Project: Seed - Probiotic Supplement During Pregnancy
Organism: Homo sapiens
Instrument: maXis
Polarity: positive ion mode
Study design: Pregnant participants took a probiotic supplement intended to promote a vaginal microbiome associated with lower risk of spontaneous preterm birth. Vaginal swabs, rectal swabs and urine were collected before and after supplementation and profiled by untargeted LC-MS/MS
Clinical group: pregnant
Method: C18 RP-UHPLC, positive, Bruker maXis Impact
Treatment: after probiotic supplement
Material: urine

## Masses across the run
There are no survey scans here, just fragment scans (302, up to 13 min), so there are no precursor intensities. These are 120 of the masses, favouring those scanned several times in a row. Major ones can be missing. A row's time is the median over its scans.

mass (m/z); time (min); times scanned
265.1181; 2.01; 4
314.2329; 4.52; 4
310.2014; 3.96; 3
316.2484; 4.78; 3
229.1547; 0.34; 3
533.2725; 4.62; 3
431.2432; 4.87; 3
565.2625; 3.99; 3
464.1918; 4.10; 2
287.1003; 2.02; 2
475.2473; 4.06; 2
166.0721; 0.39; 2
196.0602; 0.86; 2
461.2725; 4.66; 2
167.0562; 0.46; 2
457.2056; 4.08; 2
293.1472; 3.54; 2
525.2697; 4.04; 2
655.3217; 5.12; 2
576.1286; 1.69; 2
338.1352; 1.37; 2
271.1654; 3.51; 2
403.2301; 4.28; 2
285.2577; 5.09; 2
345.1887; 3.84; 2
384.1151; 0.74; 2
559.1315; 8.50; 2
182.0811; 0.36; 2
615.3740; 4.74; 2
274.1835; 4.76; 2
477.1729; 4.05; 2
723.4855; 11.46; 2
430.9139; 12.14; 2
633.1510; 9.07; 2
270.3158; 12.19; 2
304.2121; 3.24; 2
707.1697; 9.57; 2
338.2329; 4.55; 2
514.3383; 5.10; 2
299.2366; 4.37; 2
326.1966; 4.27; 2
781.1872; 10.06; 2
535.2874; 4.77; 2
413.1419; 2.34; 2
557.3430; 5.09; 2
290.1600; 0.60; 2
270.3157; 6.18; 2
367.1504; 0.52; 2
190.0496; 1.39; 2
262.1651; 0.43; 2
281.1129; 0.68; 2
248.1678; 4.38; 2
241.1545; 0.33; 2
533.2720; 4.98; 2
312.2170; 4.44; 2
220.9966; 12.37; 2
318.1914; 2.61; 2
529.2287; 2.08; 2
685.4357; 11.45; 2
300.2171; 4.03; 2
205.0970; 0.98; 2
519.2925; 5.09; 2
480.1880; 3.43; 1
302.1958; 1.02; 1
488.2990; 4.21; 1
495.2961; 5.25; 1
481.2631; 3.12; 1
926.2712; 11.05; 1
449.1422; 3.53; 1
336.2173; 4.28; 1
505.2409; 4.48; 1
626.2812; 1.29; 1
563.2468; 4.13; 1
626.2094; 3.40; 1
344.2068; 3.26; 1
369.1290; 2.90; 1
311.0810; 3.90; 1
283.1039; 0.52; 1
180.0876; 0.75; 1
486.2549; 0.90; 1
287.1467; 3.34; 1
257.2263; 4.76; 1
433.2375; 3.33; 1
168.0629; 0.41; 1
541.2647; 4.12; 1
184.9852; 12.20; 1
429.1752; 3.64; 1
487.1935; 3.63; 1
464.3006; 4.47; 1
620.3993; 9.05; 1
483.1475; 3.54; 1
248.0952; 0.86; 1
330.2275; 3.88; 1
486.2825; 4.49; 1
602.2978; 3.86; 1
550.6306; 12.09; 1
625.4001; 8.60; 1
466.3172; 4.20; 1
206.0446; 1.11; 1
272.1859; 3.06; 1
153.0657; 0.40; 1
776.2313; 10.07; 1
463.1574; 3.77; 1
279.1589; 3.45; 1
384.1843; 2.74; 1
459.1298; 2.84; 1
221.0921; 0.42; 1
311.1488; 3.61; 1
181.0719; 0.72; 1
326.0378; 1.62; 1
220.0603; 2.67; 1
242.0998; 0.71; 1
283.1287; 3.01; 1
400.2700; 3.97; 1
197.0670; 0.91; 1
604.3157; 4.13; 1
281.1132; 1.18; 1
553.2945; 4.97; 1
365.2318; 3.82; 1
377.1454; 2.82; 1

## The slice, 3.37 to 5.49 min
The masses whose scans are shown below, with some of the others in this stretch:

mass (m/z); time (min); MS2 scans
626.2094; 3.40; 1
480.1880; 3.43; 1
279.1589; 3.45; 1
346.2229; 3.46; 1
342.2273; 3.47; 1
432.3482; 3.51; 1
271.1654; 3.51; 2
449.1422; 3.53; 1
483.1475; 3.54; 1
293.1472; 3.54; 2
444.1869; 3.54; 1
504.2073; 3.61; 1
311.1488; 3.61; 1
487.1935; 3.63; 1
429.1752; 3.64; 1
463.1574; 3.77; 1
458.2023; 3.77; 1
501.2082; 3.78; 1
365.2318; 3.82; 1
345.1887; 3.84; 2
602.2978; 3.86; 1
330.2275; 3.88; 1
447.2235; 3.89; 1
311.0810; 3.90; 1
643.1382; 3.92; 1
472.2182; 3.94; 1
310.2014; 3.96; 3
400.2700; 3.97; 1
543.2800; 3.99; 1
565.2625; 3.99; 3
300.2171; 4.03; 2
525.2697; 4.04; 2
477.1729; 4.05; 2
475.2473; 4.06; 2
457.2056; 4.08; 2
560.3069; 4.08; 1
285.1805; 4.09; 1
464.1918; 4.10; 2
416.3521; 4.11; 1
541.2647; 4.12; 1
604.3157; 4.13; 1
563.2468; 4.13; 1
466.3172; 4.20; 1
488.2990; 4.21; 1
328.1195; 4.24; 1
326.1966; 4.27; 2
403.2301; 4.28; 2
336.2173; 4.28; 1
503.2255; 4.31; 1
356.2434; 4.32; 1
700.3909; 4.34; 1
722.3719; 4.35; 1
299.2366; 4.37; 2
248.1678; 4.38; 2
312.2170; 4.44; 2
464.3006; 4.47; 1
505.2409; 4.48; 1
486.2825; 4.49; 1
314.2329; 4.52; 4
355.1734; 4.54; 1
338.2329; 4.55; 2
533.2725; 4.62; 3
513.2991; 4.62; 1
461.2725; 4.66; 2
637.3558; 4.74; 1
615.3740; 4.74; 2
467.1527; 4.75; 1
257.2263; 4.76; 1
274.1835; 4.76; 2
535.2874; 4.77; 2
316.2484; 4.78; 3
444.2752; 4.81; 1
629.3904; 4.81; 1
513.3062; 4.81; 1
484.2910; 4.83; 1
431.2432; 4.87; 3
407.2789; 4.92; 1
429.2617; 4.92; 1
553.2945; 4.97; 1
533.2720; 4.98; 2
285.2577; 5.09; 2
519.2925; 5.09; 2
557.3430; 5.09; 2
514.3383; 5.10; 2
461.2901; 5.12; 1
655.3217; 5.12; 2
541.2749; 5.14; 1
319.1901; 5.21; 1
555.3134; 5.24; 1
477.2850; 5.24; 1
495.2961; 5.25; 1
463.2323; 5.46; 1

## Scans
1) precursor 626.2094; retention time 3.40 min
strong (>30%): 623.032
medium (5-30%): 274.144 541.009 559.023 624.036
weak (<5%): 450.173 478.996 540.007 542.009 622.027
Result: Ion formula C28H36NO15+; adduct and structure open. A better scan would help confirm this. Some main peaks are unassigned, so the spectrum may be mixed.

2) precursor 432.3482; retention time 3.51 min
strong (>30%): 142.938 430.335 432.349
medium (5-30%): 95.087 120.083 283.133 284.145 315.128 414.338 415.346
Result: Ion formula C27H46NO3+; adduct and structure open. A better scan would help confirm this.

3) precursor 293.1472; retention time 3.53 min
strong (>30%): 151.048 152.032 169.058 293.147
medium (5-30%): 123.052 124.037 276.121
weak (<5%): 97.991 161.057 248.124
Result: Assigned ions: 169.058 C5H10N2NaO3+, 151.048 C5H8N2NaO2+. Ion formula C13H22N2NaO4+; adduct and structure open. Likely class: Carboxylic acids and derivatives.

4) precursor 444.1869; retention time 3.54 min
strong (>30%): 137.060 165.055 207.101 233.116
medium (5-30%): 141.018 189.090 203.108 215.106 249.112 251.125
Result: Ion C20H30NO10+, likely [M+NH4]+ of C20H26O10; structure open. Likely class: Organooxygen compounds.
Ranked candidates for C20H26O10 [M+NH4]+: delta-CEHC glucuronide, Cc1cc(OC2OC(C(=O)O)C(O)C(O)C2O)cc2c1OC(C)(CCC(=O)O)CC2, p=0.13; something else, p=0.87

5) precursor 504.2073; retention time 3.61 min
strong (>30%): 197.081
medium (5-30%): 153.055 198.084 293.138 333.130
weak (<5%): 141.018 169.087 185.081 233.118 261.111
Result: Ion C22H34NO12+, likely [M+NH4]+ of C22H30O12; structure open.

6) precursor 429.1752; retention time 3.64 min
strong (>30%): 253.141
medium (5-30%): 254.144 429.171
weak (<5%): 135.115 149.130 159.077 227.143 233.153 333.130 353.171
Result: Ion formula C18H30NaO10+; adduct and structure open.

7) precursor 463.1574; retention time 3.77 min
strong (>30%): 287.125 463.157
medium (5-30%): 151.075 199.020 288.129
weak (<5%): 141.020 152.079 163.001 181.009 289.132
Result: Fragments: 287.125 C15H20NaO4+, 151.075 C9H11O2+. Ion C21H28NaO10+, likely [M+Na]+ of C21H28O10; structure open.
Ranked candidates for C21H28O10 [M+Na]+: gamma-CEHC glucuronide, Cc1c(OC2OC(C(=O)O)C(O)C(O)C2O)cc2c(c1C)OC(C)(CCC(=O)O)CC2, p=0.44; something else, p=0.56

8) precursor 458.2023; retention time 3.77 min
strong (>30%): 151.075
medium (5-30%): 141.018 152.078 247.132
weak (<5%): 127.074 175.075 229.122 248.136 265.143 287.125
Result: Appears at about the same time as scan 7, and the two masses fit one molecule, C21H28O10, as [M+Na]+ there and [M+NH4]+ here. So this ion is probably C21H32NO10+.
Ranked candidates for C21H28O10 [M+NH4]+: gamma-CEHC glucuronide, Cc1c(OC2OC(C(=O)O)C(O)C(O)C2O)cc2c(c1C)OC(C)(CCC(=O)O)CC2, p=0.45; something else, p=0.55

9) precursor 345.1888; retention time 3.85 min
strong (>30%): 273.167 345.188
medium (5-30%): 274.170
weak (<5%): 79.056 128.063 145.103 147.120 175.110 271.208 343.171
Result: Ion C15H30NaO7+, likely [M+Na]+ of C15H30O7; structure open. A better scan would help confirm this.
Ranked candidates for C15H30O7 [M+Na]+: CCCCOCCOCCOCCOCCOCCC(=O)O, p=0.44; something else, p=0.56

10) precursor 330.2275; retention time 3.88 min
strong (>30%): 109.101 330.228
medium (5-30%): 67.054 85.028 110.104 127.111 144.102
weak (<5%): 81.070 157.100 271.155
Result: Ion formula C17H32NO5+; adduct and structure open.

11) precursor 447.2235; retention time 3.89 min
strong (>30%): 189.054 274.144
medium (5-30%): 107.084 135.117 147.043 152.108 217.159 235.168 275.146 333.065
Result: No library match. Formula: undetermined. By mass alone: 135.117 C10H15+.

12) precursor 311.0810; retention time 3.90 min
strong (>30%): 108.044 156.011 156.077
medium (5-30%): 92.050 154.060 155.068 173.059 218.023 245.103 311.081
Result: Peaks explained: 245.103 C12H13N4O2+, 156.077 C6H10N3O2+, 156.011 C6H6NO2S+, 154.060 C6H8N3O2+, 108.044 C6H6NO+, 92.050 C6H6N+. [M+H]+ of C12H14N4O4S, probably Sulfadimethoxine, COc1cc(NS(=O)(=O)c2ccc(N)cc2)nc(OC)n1. Likely class: Benzene and substituted derivatives.
Ranked candidates for C12H14N4O4S [M+H]+: Sulfadimethoxine, COc1cc(NS(=O)(=O)c2ccc(N)cc2)nc(OC)n1, p=0.79; sulphamoprine, COc1cc(OC)nc(NS(=O)(=O)c2ccc(N)cc2)n1, p=0.09; Sulfadoxine, COc1ncnc(NS(=O)(=O)c2ccc(N)cc2)c1OC, p=0.05; something else, p=0.07

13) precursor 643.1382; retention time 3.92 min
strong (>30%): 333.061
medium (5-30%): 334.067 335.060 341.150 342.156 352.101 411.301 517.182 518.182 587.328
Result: Appears at about the same time as scan 12, and together they fit one molecule, C12H14N4O4S, as [M+H]+ there and [2M+Na]+ here. So this ion is probably C24H28N8NaO8S2+.

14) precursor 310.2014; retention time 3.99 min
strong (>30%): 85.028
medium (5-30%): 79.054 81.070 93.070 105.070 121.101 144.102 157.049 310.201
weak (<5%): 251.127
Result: CAR 10:3, C17H27NO4, [M+H]+; acylcarnitine by its class-specific fragments.

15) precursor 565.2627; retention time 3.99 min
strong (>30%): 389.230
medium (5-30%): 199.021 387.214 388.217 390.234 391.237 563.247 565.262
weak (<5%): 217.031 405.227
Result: Peaks explained: 217.031 C6H10NaO7+, 199.021 C6H8NaO6+. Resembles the [M+Na]+ spectrum of Cholic acid glucuronide (CC(CCC(=O)O)C1CCC2C3C(O)CC4CC(OC5OC(C(=O)O)C(O)C(O)C5O)CCC4(C)C3CC(O)C12C, m/z 607.3089); the precursor differs by -C3H6. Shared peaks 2, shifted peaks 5. Formula C27H42O11, [M+Na]+. The scaffold is a hypothesis.

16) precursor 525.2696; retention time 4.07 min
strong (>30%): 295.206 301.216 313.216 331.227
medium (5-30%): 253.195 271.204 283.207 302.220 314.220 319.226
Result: Assigned product ions: 331.227 C21H31O3+, 319.226 C20H31O3+, 313.216 C21H29O2+, 301.216 C20H29O2+, 295.206 C21H27O+, 253.195 C19H25+. Ion C27H41O10+, likely [M+H]+ of C27H40O10; structure open. Likely class: Steroids and steroid derivatives.
Ranked candidates for C27H40O10 [M+H]+: CC12CC(=O)C3C(CCC4CC(O)CCC43C)C1CCC2C(=O)COC1OC(C(=O)O)C(O)C(O)C1O, p=0.08; CC12CC(=O)C3C(CCC4CC(OC5OC(C(=O)O)C(O)C(O)C5O)CCC43C)C1CCC2C(=O)CO, p=0.07; CC12CCC(=O)CC1CCC1C2CCC2(C)C1CCC2(O)C(=O)COC1OC(C(=O)O)C(O)C(O)C1O (in silico), p=0.03; something else, p=0.82

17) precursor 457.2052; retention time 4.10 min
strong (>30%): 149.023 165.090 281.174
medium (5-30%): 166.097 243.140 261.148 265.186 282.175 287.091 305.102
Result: Ion C20H34NaO10+, likely [M+Na]+ of C20H34O10; structure open. This ion alone may not settle the call.

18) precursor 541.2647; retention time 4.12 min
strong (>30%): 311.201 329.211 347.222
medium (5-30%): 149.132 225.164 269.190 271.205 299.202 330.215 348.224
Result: [M+H]+ of C27H40O11; a weak lead is CC12CCC(OC3OC(C(=O)O)C(O)C(O)C3O)CC1CCC1C2C(=O)CC2(C)C1CCC2(O)C(=O)CO or something close to it. Likely class: Steroids and steroid derivatives.
Ranked candidates for C27H40O11 [M+H]+: CC12CCC(OC3OC(C(=O)O)C(O)C(O)C3O)CC1CCC1C2C(=O)CC2(C)C1CCC2(O)C(=O)CO, p=0.33; CC12CCC(O)CC1CCC1C2C(=O)CC2(C)C1CCC2(O)C(=O)COC1OC(C(=O)O)C(O)C(O)C1O, p=0.23; something else, p=0.44

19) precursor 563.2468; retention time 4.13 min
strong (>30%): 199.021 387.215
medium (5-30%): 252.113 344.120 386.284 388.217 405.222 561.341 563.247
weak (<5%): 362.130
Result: Comes out with scan 18, and the two masses fit one molecule, C27H40O11, as [M+H]+ there and [M+Na]+ here. That would make the ion C27H40NaO11+.
Ranked candidates for C27H40O11 [M+Na]+: Tetrahydroaldosterone-3-glucuronide, CC12CCC(OC3OC(C(=O)O)C(O)C(O)C3O)CC1CCC1C2C2CC3(C(O)O2)C(C(=O)CO)CCC13, p=0.16; CC12CCC(O)CC1CCC1C2C(=O)CC2(C)C1CCC2(O)C(=O)COC1OC(C(=O)O)C(O)C(O)C1O, p=0.12; something else, p=0.72

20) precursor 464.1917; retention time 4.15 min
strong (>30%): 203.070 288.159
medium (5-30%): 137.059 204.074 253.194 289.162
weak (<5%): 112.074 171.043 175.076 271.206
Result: Ion C23H30NO9+, likely [M+H]+ of C23H29NO9; structure open. Likely class: Organooxygen compounds.
Ranked candidates for C23H29NO9 [M+H]+: COc1cc(C=CC=CC(=O)N2CCCCC2)ccc1OC1OC(C(=O)O)C(O)C(O)C1O (in silico), p=0.20; something else, p=0.80

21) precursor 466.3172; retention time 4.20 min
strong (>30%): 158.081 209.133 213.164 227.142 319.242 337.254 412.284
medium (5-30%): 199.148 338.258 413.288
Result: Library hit: glycocholic acid; C26H43NO6; [M+H]+; CC(CCC(=O)NCC(=O)O)C1CCC2C3C(O)CC4CC(O)CCC4(C)C3CC(O)C12C. (Lipids and lipid-like molecules / Steroids and steroid derivatives)

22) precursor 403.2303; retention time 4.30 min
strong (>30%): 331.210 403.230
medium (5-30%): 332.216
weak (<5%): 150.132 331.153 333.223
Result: Ion C18H36NaO8+, likely [M+Na]+ of C18H36O8; structure open. A better scan would help confirm this.
Ranked candidates for C18H36O8 [M+Na]+: CC(O)COC(C)COC(C)COC(C)COC(C)COCCC(=O)O, p=0.23; CCC(C)COCCOCCOCCOCCOCCOCCC(=O)O, p=0.09; something else, p=0.68

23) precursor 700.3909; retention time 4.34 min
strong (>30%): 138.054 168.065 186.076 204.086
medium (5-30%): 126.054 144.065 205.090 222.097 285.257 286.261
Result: Ion C35H58NO13+, likely [M+H]+ of C35H57NO13; structure open. Likely class: Steroids and steroid derivatives.

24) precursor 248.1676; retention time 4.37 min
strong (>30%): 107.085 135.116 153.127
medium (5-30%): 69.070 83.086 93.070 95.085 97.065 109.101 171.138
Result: Peaks explained: 153.127 C10H17O+, 135.116 C10H15+, 107.085 C8H11+. Level 4: C12H26NO2S+.

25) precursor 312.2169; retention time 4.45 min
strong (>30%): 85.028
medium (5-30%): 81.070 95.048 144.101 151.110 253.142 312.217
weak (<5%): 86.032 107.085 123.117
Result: Fragments: 253.142 C14H21O4+, 144.101 C7H14NO2+, 85.028 C4H5O2+. Level 3: CAR 10:2 | C17H29NO4 | [M+H]+.

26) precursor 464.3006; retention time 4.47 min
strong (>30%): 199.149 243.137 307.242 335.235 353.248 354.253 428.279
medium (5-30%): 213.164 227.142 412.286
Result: Assigned product ions: 353.248 C24H33O2+, 307.242 C23H31+. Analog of 3-alpha-7-beta-12-keto (CC(CCC(=O)O)C1CCC2C3C(O)CC4CC(O)CCC4(C)C3CC(=O)C12C); mass difference +57.0215, +C2H3NO. (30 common, 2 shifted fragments) Likely C26H41NO6, observed as [M+H]+. The link is tentative.

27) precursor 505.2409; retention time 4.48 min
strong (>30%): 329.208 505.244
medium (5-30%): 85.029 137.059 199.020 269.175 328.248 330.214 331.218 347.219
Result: Fragments: 329.208 C19H30NaO3+, 269.175 C15H25O4+, 199.020 C6H8NaO6+, 85.029 C4H5O2+. Ion C25H38NaO9+, likely [M+Na]+ of C25H38O9; structure open.
Ranked candidates for C25H38O9 [M+Na]+: 11-beta-hydroxyandrosterone-3-glucuronide, CC12CC(O)C3C(CCC4CC(OC5OC(C(=O)O)C(O)C(O)C5O)CCC43C)C1CCC2=O, p=0.46; CC12CCC3C(CCC4CC(OC5OC(C(=O)O)C(O)C(O)C5O)CC(O)C43C)C1CCC2=O, p=0.09; something else, p=0.45

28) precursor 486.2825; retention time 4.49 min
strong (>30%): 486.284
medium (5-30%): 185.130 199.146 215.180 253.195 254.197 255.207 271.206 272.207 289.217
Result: Appears at about the same time as scan 26, and the two masses fit one molecule, C26H41NO6, as [M+H]+ there and [M+Na]+ here. So this ion is probably C26H41NNaO6+.

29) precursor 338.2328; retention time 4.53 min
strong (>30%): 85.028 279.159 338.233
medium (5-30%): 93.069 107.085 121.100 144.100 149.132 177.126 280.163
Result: [M+H]+ of CAR 12:3, C19H31NO4 (rule-based lipid annotation). The chain is known only by its carbons and double bonds.

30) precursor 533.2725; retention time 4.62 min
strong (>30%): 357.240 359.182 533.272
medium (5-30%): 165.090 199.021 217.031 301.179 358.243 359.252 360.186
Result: Ion C27H42NaO9+, likely [M+Na]+ of C27H42O9; structure open. Likely class: Steroids and steroid derivatives.
Ranked candidates for C27H42O9 [M+Na]+: 17alpha-hydroxypregnanolone glucuronide, CC(=O)C1(O)CCC2C3CCC4CC(OC5OC(C(=O)O)C(O)C(O)C5O)CCC4(C)C3CCC21C, p=0.18; CC12CCC(O)CC1CCC1C2CCC2(C)C(C(=O)COC3OC(C(=O)O)C(O)C(O)C3O)CCC12, p=0.06; CC12CCC(OC3OC(C(=O)O)C(O)C(O)C3O)CC1CCC1C2CCC2(C)C(C(=O)CO)CCC12, p=0.04; something else, p=0.72

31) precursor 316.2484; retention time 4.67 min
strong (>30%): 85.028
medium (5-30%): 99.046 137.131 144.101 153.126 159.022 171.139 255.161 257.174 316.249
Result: Level 3: CAR 10:0 | C17H33NO4 | [M+H]+. The spectrum gives chain length, not branching or attachment site.

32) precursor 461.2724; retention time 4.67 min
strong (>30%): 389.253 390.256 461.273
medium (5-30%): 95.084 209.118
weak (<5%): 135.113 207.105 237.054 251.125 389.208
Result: Ion C21H42NaO9+, likely [M+Na]+ of C21H42O9; structure open. A better scan would help confirm this.
Ranked candidates for C21H42O9 [M+Na]+: CC(O)COC(C)COC(C)COC(C)COC(C)COC(C)COCCC(=O)O, p=0.17; CC(O)COC(C)COC(C)COC(C)COC(C)COC(C)COC(C)C(=O)O (in silico), p=0.08; something else, p=0.75

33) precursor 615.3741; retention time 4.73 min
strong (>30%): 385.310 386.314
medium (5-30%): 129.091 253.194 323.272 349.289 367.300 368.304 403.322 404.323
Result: Ion C32H55O11+, likely [M+H]+ of C32H54O11; structure open. Likely class: Steroids and steroid derivatives.

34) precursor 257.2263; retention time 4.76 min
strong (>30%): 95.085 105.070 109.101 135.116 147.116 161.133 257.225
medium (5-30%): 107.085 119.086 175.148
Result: Ion formula C19H29+; adduct and structure open. Likely class: Steroids and steroid derivatives.
Ranked candidates: Androstane-3,17-diol, CC12CCC3C(CCC4CC(O)CCC43C)C1CCC2O as [M+H-2H2O]+, p=0.17; CC12CCCC1C1CC=C3CC(O)CCC3(C)C1CC2 as [M+H-H2O]+, p=0.09; CC12CCCC=C1CCC1C2CCC2(C)C(O)CCC12 as [M+H-H2O]+, p=0.09; something else, p=0.65

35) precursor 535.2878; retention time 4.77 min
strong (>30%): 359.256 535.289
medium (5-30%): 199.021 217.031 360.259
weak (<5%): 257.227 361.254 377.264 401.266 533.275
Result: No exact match. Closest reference: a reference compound, CC(CCC(=O)O)C1CCC2C3CCC4CC(OC5OC(C(=O)O)C(O)C(O)C5O)CCC4(C)C3CC(O)C12C ([M+Na]+ 591.3140), shifted by -56.0262 (-C3H4O). (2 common, 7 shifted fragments) Likely C27H44O9, observed as [M+Na]+. The link is tentative.

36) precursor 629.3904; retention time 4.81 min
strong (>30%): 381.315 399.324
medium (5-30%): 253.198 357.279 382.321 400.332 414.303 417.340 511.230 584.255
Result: Ion formula C33H57O11+; adduct and structure open. A better scan would help confirm this.

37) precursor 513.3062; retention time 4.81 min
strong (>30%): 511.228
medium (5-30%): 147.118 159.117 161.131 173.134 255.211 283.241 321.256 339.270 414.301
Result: Appears at about the same time as scan 35, and the two masses fit one molecule, C27H44O9, as [M+Na]+ there and [M+H]+ here. That would make the ion C27H45O9+.

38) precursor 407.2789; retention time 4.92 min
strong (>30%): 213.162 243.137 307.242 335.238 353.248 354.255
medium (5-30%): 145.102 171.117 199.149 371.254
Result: Ion formula C24H39O5+; adduct and structure open. A better scan would help confirm this.

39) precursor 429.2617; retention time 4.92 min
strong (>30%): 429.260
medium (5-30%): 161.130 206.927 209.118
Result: Ion formula C24H38NaO5+; adduct and structure open.

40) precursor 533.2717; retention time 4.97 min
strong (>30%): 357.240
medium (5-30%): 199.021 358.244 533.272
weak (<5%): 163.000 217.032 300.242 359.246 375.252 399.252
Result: Fragment formulas: 375.252 C23H35O4+, 217.032 C6H10NaO7+, 199.021 C6H8NaO6+. Level 3: related to the [M+Na]+ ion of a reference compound, CC(CCC(=O)O)C1CCC2C3CCC4CC(OC5OC(C(=O)O)C(O)C(O)C5O)CCC4(C)C3CC(O)C12C, with -C3H6O (-58.0419 Da). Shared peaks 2, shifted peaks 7. Likely C27H42O9, observed as [M+Na]+.

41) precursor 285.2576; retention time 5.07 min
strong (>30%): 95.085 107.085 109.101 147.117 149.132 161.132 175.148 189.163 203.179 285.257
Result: Assigned product ions: 203.179 C15H23+, 189.163 C14H21+, 175.148 C13H19+, 149.132 C11H17+, 107.085 C8H11+, 95.085 C7H11+. Ion formula C21H33+; adduct and structure open. May be an in-source fragment.

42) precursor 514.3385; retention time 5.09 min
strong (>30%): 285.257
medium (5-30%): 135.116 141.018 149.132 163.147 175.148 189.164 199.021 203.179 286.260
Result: [M+NH4]+ of C27H44O8; a weak lead is Pregnanediol glucuronide, CC(O)C1CCC2C3CCC4CC(OC5OC(C(=O)O)C(O)C(O)C5O)CCC4(C)C3CCC12C or something close to it. Likely class: Steroids and steroid derivatives.

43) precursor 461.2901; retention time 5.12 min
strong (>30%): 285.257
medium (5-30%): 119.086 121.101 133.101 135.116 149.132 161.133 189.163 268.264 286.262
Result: Comes out with scan 42, and together they fit one molecule, C27H44O8, as [M+NH4]+ there and [M+H-2H2O]+ here. The ion is then C27H41O6+.
Ranked candidates for C27H44O8 [M+H-2H2O]+: Pregnanediol glucuronide, CC(O)C1CCC2C3CCC4CC(OC5OC(C(=O)O)C(O)C(O)C5O)CCC4(C)C3CCC12C, p=0.27; something else, p=0.73

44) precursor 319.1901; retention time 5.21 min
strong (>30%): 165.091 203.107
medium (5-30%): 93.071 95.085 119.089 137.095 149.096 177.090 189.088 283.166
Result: Ion C19H27O4+, likely [M+H]+ of C19H26O4; structure open.

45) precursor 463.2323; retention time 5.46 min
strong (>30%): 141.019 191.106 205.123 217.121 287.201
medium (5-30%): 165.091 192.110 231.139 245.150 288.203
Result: Ion formula C25H35O8+; adduct and structure open.

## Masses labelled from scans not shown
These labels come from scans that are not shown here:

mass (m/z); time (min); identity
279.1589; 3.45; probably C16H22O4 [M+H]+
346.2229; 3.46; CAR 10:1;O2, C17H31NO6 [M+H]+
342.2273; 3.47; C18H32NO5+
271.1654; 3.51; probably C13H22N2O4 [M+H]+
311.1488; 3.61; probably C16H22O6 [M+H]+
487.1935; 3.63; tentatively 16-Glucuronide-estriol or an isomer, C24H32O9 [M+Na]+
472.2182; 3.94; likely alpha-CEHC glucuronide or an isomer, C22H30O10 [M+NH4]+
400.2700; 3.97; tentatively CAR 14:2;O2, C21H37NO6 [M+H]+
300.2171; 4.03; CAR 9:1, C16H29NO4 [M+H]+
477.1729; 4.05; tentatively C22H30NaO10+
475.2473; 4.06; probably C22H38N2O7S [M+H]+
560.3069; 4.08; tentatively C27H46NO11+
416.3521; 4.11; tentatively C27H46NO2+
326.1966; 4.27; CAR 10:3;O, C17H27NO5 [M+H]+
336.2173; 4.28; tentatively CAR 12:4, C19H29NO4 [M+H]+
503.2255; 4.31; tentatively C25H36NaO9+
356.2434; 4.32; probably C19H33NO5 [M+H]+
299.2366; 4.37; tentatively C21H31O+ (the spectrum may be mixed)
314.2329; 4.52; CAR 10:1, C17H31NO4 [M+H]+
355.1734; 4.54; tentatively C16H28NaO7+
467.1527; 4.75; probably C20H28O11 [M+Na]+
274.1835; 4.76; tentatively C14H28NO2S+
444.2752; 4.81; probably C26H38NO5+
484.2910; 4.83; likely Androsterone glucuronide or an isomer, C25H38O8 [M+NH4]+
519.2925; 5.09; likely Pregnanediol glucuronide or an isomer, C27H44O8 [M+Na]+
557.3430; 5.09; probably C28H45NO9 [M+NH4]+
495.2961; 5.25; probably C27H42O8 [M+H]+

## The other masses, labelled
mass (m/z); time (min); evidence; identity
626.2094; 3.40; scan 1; probably C28H36NO15+ (the spectrum may be mixed)
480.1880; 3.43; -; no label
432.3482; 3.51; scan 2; probably C27H46NO3+
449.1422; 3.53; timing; probably [M+Na]+ of the molecule that gives 444.1869 (C20H26O10)
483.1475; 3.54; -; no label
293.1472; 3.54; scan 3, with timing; probably [M+Na]+ of the molecule that gives 271.1654 (C13H22N2O4)
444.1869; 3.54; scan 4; probably C20H26O10 [M+NH4]+
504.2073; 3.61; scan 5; probably C22H30O12 [M+NH4]+
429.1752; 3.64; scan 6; C18H30NaO10+
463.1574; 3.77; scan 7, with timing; probably [M+Na]+ of the molecule that gives 458.2023 (C21H28O10)
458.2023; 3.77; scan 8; probably C21H28O10 [M+NH4]+
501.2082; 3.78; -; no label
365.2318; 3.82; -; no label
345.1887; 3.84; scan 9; probably C15H30O7 [M+Na]+
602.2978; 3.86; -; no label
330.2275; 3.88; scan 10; C17H32NO5+
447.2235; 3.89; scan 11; no label
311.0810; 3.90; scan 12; likely Sulfadimethoxine, C12H14N4O4S [M+H]+, often an added standard
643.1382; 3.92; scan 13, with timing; probably [2M+Na]+ of the molecule that gives 311.0810 (likely Sulfadimethoxine), often an added standard
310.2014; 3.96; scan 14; CAR 10:3, C17H27NO4 [M+H]+
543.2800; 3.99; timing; probably [M+H]+ of the molecule that gives 565.2625 (C27H42O11)
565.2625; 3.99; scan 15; probably C27H42O11 [M+Na]+
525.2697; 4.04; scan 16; probably C27H40O10 [M+H]+
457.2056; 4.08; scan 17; probably C20H34O10 [M+Na]+
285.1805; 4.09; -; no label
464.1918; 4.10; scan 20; probably C23H29NO9 [M+H]+
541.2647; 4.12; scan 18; tentatively CC12CCC(OC3OC(C(=O)O)C(O)C(O)C3O)CC1CCC1C2C(=O)CC2(C)C1CCC2(O)C(=O)CO or an isomer, C27H40O11 [M+H]+
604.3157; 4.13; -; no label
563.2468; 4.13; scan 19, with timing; probably [M+Na]+ of the molecule that gives 541.2647 (C27H40O11)
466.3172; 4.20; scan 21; putatively glycocholic acid, C26H43NO6 [M+H]+
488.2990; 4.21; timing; probably [M+Na]+ of the molecule that gives 466.3172 (putatively glycocholic acid)
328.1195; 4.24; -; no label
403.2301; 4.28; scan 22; probably C18H36O8 [M+Na]+
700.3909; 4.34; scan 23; probably C35H57NO13 [M+H]+
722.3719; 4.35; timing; probably [M+Na]+ of the molecule that gives 700.3909 (C35H57NO13)
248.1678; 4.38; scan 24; C12H26NO2S+
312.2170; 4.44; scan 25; CAR 10:2, C17H29NO4 [M+H]+
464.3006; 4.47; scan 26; probably C26H41NO6 [M+H]+
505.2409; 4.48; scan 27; probably C25H38O9 [M+Na]+
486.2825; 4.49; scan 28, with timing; probably [M+Na]+ of the molecule that gives 464.3006 (C26H41NO6)
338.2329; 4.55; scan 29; CAR 12:3, C19H31NO4 [M+H]+
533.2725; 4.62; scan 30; probably C27H42O9 [M+Na]+
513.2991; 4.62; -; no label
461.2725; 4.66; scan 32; probably C21H42O9 [M+Na]+
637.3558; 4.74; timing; probably [M+Na]+ of the molecule that gives 615.3740 (C32H54O11)
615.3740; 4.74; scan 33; probably C32H54O11 [M+H]+
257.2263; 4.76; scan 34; C19H29+
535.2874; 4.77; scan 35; probably C27H44O9 [M+Na]+
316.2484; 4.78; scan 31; CAR 10:0, C17H33NO4 [M+H]+
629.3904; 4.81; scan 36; probably C33H57O11+
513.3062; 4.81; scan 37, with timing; probably [M+H]+ of the molecule that gives 535.2874 (C27H44O9)
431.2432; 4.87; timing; probably [M+H-2H2O]+ of the molecule that gives 484.2910 (likely Androsterone glucuronide or an isomer)
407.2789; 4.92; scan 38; probably C24H39O5+
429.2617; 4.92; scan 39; C24H38NaO5+
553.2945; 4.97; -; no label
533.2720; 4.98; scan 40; probably C27H42O9 [M+Na]+
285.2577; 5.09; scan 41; C21H33+
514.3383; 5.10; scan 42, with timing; probably [M+NH4]+ of the molecule that gives 519.2925 (likely Pregnanediol glucuronide or an isomer)
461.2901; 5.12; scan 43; C27H41O6+
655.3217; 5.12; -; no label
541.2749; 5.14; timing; probably [M+2Na-H]+ of the molecule that gives 519.2925 (likely Pregnanediol glucuronide or an isomer)
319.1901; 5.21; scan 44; probably C19H26O4 [M+H]+
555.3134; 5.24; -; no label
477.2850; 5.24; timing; probably [M+H-H2O]+ of the molecule that gives 495.2961 (C27H42O8)
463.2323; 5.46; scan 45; C25H35O8+

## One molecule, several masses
- At 3.51 min, 2 masses probably come from one molecule, C13H22N2O4: 271.1654 [M+H]+ and 293.1472 [M+Na]+.
- At 3.54 min, 2 masses probably come from one molecule, C20H26O10: 444.1869 [M+NH4]+ and 449.1422 [M+Na]+.
- At 3.77 min, 2 masses probably come from one molecule, C21H28O10: 458.2023 [M+NH4]+ and 463.1574 [M+Na]+.
- At 3.90 min, 2 masses probably come from one molecule, likely Sulfadimethoxine (C12H14N4O4S), often an added standard: 311.0810 [M+H]+ and 643.1382 [2M+Na]+.
- At 3.99 min, 2 masses probably come from one molecule, C27H42O11: 565.2625 [M+Na]+ and 543.2800 [M+H]+.
- At 4.12 min, 2 masses probably come from one molecule, tentatively CC12CCC(OC3OC(C(=O)O)C(O)C(O)C3O)CC1CCC1C2C(=O)CC2(C)C1CCC2(O)C(=O)CO or an isomer (C27H40O11): 541.2647 [M+H]+ and 563.2468 [M+Na]+.
- At 4.20 min, 2 masses probably come from one molecule, putatively glycocholic acid (C26H43NO6): 466.3172 [M+H]+ and 488.2990 [M+Na]+.
- At 4.34 min, 2 masses probably come from one molecule, C35H57NO13: 700.3909 [M+H]+ and 722.3719 [M+Na]+.
- At 4.47 min, 2 masses probably come from one molecule, C26H41NO6: 464.3006 [M+H]+ and 486.2825 [M+Na]+.
- At 4.74 min, 2 masses probably come from one molecule, C32H54O11: 615.3740 [M+H]+ and 637.3558 [M+Na]+.
- At 4.77 min, 2 masses probably come from one molecule, C27H44O9: 535.2874 [M+Na]+ and 513.3062 [M+H]+.
- At 4.83 min, 2 masses probably come from one molecule, likely Androsterone glucuronide or an isomer (C25H38O8): 484.2910 [M+NH4]+ and 431.2432 [M+H-2H2O]+.
- At 5.09 min, 3 masses probably come from one molecule, likely Pregnanediol glucuronide or an isomer (C27H44O8): 519.2925 [M+Na]+, 514.3383 [M+NH4]+ and 541.2749 [M+2Na-H]+.
- At 5.25 min, 2 masses probably come from one molecule, C27H42O8: 495.2961 [M+H]+ and 477.2850 [M+H-H2O]+.